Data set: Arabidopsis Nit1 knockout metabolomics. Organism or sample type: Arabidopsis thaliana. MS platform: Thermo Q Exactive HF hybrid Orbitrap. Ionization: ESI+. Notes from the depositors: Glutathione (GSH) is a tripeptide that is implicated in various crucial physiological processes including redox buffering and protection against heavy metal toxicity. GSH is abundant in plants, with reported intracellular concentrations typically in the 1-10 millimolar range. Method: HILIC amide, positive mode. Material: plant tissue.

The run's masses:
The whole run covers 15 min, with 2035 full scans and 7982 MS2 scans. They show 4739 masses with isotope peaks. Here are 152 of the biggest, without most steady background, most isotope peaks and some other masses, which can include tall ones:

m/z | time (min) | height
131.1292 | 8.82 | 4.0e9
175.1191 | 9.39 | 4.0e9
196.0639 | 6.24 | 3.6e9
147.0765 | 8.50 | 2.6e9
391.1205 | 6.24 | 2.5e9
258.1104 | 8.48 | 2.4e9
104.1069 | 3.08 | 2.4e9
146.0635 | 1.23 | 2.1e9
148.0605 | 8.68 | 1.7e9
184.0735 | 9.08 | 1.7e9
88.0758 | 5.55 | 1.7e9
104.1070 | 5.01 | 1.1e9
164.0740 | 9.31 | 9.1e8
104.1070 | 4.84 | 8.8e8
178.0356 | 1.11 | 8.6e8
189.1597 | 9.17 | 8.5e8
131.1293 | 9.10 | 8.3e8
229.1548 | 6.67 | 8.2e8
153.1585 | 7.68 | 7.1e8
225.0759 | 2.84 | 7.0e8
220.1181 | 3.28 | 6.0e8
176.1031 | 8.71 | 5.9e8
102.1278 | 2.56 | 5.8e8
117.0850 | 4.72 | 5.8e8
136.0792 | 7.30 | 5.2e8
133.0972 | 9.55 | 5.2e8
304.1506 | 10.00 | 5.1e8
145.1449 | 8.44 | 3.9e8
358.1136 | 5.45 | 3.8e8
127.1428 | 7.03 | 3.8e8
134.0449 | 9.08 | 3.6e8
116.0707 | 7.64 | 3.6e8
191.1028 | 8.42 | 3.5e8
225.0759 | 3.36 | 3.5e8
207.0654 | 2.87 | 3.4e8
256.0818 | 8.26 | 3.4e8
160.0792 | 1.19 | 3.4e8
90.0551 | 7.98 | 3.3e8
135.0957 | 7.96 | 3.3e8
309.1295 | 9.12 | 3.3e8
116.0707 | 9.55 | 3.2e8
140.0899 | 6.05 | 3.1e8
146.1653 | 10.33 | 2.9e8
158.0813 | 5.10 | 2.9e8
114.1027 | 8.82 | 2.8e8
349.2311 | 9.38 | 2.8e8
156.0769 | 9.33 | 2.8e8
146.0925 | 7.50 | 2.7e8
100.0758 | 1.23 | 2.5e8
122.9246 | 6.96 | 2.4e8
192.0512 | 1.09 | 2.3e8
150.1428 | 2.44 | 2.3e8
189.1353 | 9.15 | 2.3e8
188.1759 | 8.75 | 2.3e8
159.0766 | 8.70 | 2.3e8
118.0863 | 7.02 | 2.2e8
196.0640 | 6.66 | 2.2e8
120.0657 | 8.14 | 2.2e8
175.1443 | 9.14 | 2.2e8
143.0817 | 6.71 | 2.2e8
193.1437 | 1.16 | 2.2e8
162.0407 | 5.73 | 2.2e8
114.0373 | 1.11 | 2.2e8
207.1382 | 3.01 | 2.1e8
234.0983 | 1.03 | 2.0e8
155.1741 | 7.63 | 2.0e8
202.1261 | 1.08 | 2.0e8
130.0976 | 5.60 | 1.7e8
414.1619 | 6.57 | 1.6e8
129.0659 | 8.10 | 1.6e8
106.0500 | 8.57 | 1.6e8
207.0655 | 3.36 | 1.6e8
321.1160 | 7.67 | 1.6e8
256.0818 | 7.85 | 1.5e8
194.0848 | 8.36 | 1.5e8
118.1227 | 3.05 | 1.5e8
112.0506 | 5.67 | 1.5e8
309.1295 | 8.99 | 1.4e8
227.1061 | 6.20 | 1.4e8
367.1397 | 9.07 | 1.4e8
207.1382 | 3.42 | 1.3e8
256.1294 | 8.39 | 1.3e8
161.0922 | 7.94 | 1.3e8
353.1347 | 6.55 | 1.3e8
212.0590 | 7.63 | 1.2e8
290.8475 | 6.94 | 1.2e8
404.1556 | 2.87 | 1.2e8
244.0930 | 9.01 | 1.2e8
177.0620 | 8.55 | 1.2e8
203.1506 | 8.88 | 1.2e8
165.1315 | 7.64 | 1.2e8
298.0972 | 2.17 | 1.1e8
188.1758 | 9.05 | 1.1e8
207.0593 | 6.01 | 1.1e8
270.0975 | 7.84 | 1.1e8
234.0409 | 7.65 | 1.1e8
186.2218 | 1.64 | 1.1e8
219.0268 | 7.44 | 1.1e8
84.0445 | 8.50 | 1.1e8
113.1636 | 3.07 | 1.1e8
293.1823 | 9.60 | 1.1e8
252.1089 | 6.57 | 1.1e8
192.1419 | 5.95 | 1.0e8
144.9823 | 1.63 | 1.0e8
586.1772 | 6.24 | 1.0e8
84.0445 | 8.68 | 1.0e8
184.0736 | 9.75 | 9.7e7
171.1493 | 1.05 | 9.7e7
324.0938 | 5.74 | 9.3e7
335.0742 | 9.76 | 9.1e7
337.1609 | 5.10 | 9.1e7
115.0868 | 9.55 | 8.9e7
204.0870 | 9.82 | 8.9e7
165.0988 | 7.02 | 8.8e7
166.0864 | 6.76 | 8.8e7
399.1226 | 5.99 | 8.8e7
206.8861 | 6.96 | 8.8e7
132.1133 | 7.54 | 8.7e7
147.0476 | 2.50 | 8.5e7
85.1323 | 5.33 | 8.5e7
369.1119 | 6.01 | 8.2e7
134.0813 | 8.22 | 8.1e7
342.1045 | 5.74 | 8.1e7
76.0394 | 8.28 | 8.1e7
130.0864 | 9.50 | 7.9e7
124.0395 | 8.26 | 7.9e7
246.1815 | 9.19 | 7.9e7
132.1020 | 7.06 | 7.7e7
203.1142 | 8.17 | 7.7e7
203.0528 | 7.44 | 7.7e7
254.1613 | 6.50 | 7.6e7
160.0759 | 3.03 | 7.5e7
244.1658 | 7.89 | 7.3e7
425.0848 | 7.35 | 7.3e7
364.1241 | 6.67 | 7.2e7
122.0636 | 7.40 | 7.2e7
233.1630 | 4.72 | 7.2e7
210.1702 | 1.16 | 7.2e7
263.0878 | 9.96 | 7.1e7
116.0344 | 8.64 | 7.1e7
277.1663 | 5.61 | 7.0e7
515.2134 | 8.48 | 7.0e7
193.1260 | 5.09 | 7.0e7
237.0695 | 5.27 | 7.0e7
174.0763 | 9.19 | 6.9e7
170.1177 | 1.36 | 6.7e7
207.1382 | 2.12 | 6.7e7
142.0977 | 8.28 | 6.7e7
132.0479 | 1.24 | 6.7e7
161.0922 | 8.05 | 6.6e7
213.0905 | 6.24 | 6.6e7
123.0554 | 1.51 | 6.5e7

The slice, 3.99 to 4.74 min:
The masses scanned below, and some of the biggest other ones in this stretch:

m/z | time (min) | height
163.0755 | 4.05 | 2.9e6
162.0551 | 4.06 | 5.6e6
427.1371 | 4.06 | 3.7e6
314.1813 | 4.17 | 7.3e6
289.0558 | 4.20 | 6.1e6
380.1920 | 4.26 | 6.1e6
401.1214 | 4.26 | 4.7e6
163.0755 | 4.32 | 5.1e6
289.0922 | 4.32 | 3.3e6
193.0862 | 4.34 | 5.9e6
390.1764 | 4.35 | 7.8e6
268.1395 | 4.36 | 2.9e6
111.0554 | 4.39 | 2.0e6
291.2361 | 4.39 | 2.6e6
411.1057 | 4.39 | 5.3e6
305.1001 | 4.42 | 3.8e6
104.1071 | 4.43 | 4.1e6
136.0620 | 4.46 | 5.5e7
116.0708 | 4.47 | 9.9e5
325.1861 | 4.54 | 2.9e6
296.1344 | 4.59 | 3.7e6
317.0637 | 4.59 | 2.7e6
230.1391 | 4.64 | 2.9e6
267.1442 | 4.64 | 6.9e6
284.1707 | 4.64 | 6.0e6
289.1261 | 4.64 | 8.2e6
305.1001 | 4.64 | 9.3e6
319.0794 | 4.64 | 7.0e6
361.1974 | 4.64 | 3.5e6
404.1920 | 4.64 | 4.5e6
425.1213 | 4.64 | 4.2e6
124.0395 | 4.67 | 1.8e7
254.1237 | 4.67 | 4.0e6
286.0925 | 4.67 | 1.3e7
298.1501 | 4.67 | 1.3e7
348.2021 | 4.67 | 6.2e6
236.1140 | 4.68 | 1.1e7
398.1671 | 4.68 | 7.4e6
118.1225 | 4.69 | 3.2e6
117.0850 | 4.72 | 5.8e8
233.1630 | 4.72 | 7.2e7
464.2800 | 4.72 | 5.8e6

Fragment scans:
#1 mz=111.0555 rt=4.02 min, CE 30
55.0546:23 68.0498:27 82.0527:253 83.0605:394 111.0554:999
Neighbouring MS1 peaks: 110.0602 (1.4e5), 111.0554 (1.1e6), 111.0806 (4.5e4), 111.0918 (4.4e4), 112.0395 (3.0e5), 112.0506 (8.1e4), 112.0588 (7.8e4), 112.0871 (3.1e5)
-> [M+H]+ of C5H6N2O; best candidate, uncertain: Imidazole-4-acetaldehyde, O=CCc1c[nH]cn1. Confidence 0.67. Class: Azoles.
Candidates for C5H6N2O [M+H]+, with the chance of each:
Imidazole-4-acetaldehyde, O=CCc1c[nH]cn1 (0.67)
not listed (0.33)
Peaks:
55.0546: C4H7+
68.0498: C4H6N+
83.0605: C4H7N2+
111.0554: precursor

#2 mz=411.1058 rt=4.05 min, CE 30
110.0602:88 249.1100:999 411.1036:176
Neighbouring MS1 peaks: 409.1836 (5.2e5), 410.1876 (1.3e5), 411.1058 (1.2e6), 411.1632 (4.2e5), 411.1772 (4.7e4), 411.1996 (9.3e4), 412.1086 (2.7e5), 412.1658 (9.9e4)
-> Best ion formula, uncertain: C20H20NaO8+. This scan alone may not settle the call.

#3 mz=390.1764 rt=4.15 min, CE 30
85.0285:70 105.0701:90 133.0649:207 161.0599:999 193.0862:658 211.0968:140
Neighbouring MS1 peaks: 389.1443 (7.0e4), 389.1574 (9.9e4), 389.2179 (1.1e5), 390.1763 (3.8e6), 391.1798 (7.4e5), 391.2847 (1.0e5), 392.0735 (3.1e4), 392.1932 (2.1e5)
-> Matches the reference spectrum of Syringin. Formula C17H24O9, ion [M+NH4]+, structure COc1cc(C=CCO)cc(OC)c1OC1OC(CO)C(O)C(O)C1O. Regioisomers cannot be ruled out by MS2. (Organic oxygen compounds > Organooxygen compounds).
Peaks:
85.0285: C4H5O2+
105.0701: C8H9+
133.0649: C9H9O+
161.0599: C10H9O2+
193.0862: C11H13O3+
211.0968: C11H15O4+

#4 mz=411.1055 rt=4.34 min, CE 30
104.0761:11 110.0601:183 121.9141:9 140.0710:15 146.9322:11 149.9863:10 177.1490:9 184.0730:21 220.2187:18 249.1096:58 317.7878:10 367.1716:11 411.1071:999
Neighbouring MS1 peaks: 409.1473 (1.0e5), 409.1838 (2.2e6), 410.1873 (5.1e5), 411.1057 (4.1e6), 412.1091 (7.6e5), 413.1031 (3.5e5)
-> Elutes with scan 3, and together they fit one molecule, C17H24O9, as [M+NH4]+ there and [M+K]+ here. Going by this scan only: Best ion formula, uncertain: C20H20NaO8+. This scan alone may not settle the call.

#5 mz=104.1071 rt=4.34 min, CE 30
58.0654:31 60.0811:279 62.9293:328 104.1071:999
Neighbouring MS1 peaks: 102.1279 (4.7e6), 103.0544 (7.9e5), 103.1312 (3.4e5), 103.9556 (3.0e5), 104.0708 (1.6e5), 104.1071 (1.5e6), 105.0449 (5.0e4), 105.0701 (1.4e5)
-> Likely Choline, C[N+](C)(C)CCO (C5H14NO, [M]+).

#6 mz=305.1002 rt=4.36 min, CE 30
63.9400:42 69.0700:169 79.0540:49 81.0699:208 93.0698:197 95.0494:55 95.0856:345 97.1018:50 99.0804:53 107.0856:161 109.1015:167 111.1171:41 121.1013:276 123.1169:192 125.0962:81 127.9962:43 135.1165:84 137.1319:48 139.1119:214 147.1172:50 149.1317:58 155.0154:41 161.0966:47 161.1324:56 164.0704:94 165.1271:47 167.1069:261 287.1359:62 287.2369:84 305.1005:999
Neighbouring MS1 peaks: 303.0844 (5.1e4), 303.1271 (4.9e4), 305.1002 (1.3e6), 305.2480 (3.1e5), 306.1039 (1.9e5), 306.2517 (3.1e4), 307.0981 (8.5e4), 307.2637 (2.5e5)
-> C14H18NaO6+; most likely C14H18O6 as [M+Na]+. No structure assigned. This scan alone may not settle the call. Confidence 0.72.
Peaks:
69.0700: C5H9+
79.0540: C6H7+
81.0699: C6H9+
93.0698: C7H9+
95.0494: C6H7O+
95.0856: C7H11+
97.1018: C7H13+
99.0804: C6H11O+
107.0856: C8H11+
109.1015: C8H13+
111.1171: C8H15+
121.1013: C9H13+
123.1169: C9H15+
125.0962: C8H13O+
135.1165: C10H15+
137.1319: C10H17+
139.1119: C9H15O+
147.1172: C11H15+
149.1317: C11H17+
161.0966: C11H13O+
165.1271: C11H17O+
167.1069: C10H15O2+
305.1005: precursor

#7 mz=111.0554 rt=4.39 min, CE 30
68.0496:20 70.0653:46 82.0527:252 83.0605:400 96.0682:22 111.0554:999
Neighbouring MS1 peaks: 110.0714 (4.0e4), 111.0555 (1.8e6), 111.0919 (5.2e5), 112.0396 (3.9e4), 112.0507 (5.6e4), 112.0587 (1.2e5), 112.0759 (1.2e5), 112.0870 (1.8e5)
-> Likely Imidazole-4-acetaldehyde, O=CCc1c[nH]cn1 (C5H6N2O, [M+H]+). Confidence 0.73. Class: Azoles.
Candidates for C5H6N2O [M+H]+, with the chance of each:
Imidazole-4-acetaldehyde, O=CCc1c[nH]cn1 (0.73)
not listed (0.27)
Peaks:
68.0496: C4H6N+
83.0605: C4H7N2+
111.0554: precursor

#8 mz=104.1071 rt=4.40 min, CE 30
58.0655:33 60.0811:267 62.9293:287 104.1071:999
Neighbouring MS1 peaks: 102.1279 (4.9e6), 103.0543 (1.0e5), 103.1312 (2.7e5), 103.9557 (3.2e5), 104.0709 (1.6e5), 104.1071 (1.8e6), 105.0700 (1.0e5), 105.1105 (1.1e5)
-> Likely Choline, C[N+](C)(C)CCO (C5H14NO, [M]+). Confidence 0.81. Class: Organonitrogen compounds.
Candidates for C5H14NO [M]+, with the chance of each:
Choline, C[N+](C)(C)CCO (0.81)
not listed (0.19)
Peaks:
58.0655: C3H8N+ dimethyliminium
60.0811: C3H10N+ protonated trimethylamine
104.1071: precursor

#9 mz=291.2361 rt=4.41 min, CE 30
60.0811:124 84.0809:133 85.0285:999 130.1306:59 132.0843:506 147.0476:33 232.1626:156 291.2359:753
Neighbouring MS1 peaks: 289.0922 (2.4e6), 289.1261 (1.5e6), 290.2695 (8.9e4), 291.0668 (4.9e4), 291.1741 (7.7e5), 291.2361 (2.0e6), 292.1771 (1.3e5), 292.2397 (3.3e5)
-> Mass differences fit C3H9N to 232.1626. Small ions: 85.0285 C4H5O2+, 84.0809 C5H10N+, 60.0811 C3H10N+.

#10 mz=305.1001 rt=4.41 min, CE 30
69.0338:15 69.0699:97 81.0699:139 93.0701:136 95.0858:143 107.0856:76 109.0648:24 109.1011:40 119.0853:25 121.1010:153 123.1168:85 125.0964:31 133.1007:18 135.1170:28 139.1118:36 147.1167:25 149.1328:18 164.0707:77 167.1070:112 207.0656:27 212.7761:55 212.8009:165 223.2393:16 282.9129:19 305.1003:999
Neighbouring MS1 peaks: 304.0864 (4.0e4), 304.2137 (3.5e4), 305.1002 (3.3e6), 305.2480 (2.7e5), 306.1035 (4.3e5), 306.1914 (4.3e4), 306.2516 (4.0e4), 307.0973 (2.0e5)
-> C14H18NaO6+; most likely C14H18O6 as [M+Na]+. No structure assigned. This scan alone may not settle the call. Confidence 0.72.
Peaks:
69.0338: C4H5O+
69.0699: C5H9+
81.0699: C6H9+
93.0701: C7H9+
95.0858: C7H11+
107.0856: C8H11+
109.0648: C7H9O+
109.1011: C8H13+
119.0853: C9H11+
121.1010: C9H13+
123.1168: C9H15+
125.0964: C8H13O+
133.1007: C10H13+
135.1170: C10H15+
139.1118: C9H15O+
147.1167: C11H15+
149.1328: C11H17+
167.1070: C10H15O2+
207.0656: C11H11O4+
305.1003: precursor

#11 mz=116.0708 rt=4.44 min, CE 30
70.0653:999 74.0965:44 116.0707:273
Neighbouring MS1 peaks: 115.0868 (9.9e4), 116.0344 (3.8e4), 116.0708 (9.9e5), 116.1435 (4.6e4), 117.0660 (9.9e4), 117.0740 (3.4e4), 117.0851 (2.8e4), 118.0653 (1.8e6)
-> [M+H]+ of C5H9NO2; probably Proline, O=C(O)C1CCCN1 or a near isomer. Confidence 0.79. Class: Carboxylic acids and derivatives.
Candidates for C5H9NO2 [M+H]+, with the chance of each:
Proline, O=C(O)C1CCCN1 (0.39)
2-(prop-1-enylamino)acetic acid, CC=CNCC(=O)O (0.03)
not listed (0.58)
Peaks:
70.0653: C4H8N+
116.0707: precursor

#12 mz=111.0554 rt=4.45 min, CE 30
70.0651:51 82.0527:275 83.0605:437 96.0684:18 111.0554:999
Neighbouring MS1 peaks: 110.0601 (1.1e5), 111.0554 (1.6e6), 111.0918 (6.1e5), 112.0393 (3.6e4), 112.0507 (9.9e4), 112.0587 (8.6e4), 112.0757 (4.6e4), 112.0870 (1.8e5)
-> Likely Imidazole-4-acetaldehyde, O=CCc1c[nH]cn1 (C5H6N2O, [M+H]+). Confidence 0.73. Class: Azoles.
Candidates for C5H6N2O [M+H]+, with the chance of each:
Imidazole-4-acetaldehyde, O=CCc1c[nH]cn1 (0.73)
not listed (0.27)
Peaks:
83.0605: C4H7N2+
111.0554: precursor

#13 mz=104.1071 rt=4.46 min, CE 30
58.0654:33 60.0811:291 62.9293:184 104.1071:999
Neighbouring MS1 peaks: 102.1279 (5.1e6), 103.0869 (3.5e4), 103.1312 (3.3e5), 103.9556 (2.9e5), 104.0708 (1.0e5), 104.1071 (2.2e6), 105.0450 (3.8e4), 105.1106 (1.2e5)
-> Likely Choline, C[N+](C)(C)CCO (C5H14NO, [M]+). Confidence 0.81. Class: Organonitrogen compounds.
Candidates for C5H14NO [M]+, with the chance of each:
Choline, C[N+](C)(C)CCO (0.81)
not listed (0.19)
Peaks:
58.0654: C3H8N+ dimethyliminium
60.0811: C3H10N+ protonated trimethylamine
104.1071: precursor

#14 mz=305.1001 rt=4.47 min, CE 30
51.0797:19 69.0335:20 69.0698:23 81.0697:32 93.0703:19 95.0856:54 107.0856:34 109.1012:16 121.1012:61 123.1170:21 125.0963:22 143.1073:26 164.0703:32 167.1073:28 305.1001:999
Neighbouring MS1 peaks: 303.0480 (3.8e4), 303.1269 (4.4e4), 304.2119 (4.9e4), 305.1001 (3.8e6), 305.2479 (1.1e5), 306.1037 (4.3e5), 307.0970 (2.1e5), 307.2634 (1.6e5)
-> C14H18NaO6+; most likely C14H18O6 as [M+Na]+. No structure assigned. This scan alone may not settle the call. Confidence 0.72.
Peaks:
69.0335: C4H5O+
69.0698: C5H9+
81.0697: C6H9+
93.0703: C7H9+
95.0856: C7H11+
107.0856: C8H11+
109.1012: C8H13+
121.1012: C9H13+
123.1170: C9H15+
125.0963: C8H13O+
143.1073: C8H15O2+
167.1073: C10H15O2+
305.1001: precursor

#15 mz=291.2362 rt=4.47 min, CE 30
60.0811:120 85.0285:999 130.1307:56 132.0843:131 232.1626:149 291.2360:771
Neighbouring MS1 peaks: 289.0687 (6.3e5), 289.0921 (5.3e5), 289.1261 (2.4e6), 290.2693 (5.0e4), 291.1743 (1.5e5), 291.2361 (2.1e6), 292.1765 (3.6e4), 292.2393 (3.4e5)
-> Mass differences fit C3H9N to 232.1626. Small ions: 85.0285 C4H5O2+, 60.0811 C3H10N+.

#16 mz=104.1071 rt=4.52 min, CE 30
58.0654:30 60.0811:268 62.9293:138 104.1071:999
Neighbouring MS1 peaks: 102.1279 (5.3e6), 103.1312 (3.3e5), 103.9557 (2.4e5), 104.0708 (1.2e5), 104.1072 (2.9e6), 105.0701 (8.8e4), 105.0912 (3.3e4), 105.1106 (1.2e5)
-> Likely Choline, C[N+](C)(C)CCO (C5H14NO, [M]+). Confidence 0.81. Class: Organonitrogen compounds.
Candidates for C5H14NO [M]+, with the chance of each:
Choline, C[N+](C)(C)CCO (0.81)
not listed (0.19)
Peaks:
58.0654: C3H8N+ dimethyliminium
60.0811: C3H10N+ protonated trimethylamine
104.1071: precursor

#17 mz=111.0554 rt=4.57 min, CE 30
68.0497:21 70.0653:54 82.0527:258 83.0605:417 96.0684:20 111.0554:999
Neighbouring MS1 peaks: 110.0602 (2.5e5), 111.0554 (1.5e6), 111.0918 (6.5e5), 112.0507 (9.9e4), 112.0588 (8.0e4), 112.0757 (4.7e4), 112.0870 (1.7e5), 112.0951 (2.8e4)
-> Likely Imidazole-4-acetaldehyde, O=CCc1c[nH]cn1 (C5H6N2O, [M+H]+). Confidence 0.73. Class: Azoles.
Candidates for C5H6N2O [M+H]+, with the chance of each:
Imidazole-4-acetaldehyde, O=CCc1c[nH]cn1 (0.73)
not listed (0.27)
Peaks:
68.0497: C4H6N+
83.0605: C4H7N2+
111.0554: precursor

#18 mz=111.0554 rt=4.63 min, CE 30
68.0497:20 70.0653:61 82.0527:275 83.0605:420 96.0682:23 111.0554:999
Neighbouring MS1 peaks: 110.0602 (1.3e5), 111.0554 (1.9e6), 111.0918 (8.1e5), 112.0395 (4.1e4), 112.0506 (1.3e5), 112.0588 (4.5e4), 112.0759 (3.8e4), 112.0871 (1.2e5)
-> Likely Imidazole-4-acetaldehyde, O=CCc1c[nH]cn1 (C5H6N2O, [M+H]+). Confidence 0.73. Class: Azoles.
Candidates for C5H6N2O [M+H]+, with the chance of each:
Imidazole-4-acetaldehyde, O=CCc1c[nH]cn1 (0.73)
not listed (0.27)
Peaks:
68.0497: C4H6N+
83.0605: C4H7N2+
111.0554: precursor

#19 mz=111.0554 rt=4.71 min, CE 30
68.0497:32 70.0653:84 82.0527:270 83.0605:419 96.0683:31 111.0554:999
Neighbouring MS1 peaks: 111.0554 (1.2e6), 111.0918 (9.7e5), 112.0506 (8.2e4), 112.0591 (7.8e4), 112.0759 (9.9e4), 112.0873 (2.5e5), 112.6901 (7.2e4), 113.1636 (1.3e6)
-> Likely Imidazole-4-acetaldehyde, O=CCc1c[nH]cn1 (C5H6N2O, [M+H]+). Confidence 0.72. Class: Azoles.
Candidates for C5H6N2O [M+H]+, with the chance of each:
Imidazole-4-acetaldehyde, O=CCc1c[nH]cn1 (0.72)
not listed (0.28)
Peaks:
68.0497: C4H6N+
83.0605: C4H7N2+
111.0554: precursor

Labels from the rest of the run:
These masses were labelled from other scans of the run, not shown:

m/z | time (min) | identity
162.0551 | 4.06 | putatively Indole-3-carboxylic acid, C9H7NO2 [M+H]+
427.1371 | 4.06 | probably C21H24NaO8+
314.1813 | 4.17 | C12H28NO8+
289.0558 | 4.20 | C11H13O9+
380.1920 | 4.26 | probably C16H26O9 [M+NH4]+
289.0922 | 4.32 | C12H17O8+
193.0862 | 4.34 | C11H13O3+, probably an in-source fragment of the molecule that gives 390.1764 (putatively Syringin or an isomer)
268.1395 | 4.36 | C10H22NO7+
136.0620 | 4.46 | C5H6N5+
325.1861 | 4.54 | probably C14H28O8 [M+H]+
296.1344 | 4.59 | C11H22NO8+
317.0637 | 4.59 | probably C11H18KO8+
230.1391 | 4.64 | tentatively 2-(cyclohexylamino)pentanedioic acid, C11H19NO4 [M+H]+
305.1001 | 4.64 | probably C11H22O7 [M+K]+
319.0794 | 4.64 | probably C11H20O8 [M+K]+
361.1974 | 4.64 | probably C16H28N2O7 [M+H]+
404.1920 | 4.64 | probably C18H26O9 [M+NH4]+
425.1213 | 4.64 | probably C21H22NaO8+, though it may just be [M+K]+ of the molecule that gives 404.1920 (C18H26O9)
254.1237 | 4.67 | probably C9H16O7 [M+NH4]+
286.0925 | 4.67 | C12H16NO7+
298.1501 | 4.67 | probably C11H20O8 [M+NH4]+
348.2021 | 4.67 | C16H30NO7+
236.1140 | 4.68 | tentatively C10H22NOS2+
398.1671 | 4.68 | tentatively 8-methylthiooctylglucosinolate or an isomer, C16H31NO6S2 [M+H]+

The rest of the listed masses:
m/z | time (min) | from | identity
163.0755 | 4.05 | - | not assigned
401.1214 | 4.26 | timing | probably [M+K]+ of the molecule that gives 380.1920 (C16H26O9)
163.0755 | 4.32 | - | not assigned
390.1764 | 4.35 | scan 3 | putatively Syringin or an isomer, C17H24O9 [M+NH4]+
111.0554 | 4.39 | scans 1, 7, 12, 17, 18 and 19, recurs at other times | likely Imidazole-4-acetaldehyde, C5H6N2O [M+H]+ (perhaps background, or a peak's tail)
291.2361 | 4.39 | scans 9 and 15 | not assigned
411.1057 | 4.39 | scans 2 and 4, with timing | tentatively C20H20NaO8+, though it may just be [M+K]+ of the molecule that gives 390.1764 (putatively Syringin or an isomer)
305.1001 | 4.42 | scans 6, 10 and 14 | probably C14H18O6 [M+Na]+
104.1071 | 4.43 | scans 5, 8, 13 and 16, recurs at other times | likely Choline, C5H14NO [M]+ (perhaps background, or a peak's tail)
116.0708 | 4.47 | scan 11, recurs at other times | likely Proline or an isomer, C5H9NO2 [M+H]+ (perhaps background, or a peak's tail)
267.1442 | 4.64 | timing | probably [M+H]+ of the molecule that gives 305.1001 (C11H22O7)
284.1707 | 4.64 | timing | probably [M+NH4]+ of the molecule that gives 305.1001 (C11H22O7)
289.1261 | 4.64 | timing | probably [M+Na]+ of the molecule that gives 305.1001 (C11H22O7)
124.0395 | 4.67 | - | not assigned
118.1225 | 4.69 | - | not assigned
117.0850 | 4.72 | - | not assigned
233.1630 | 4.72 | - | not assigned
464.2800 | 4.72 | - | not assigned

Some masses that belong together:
- At 4.26 min, 2 masses probably come from one molecule, C16H26O9: 380.1920 [M+NH4]+ and 401.1214 [M+K]+.
- At 4.35 min, 2 masses probably come from one molecule, putatively Syringin or an isomer (C17H24O9): 390.1764 [M+NH4]+ and 193.0862 fragment.
- At 4.64 min, 4 masses probably come from one molecule, C11H22O7: 305.1001 [M+K]+, 267.1442 [M+H]+, 289.1261 [M+Na]+ and 284.1707 [M+NH4]+.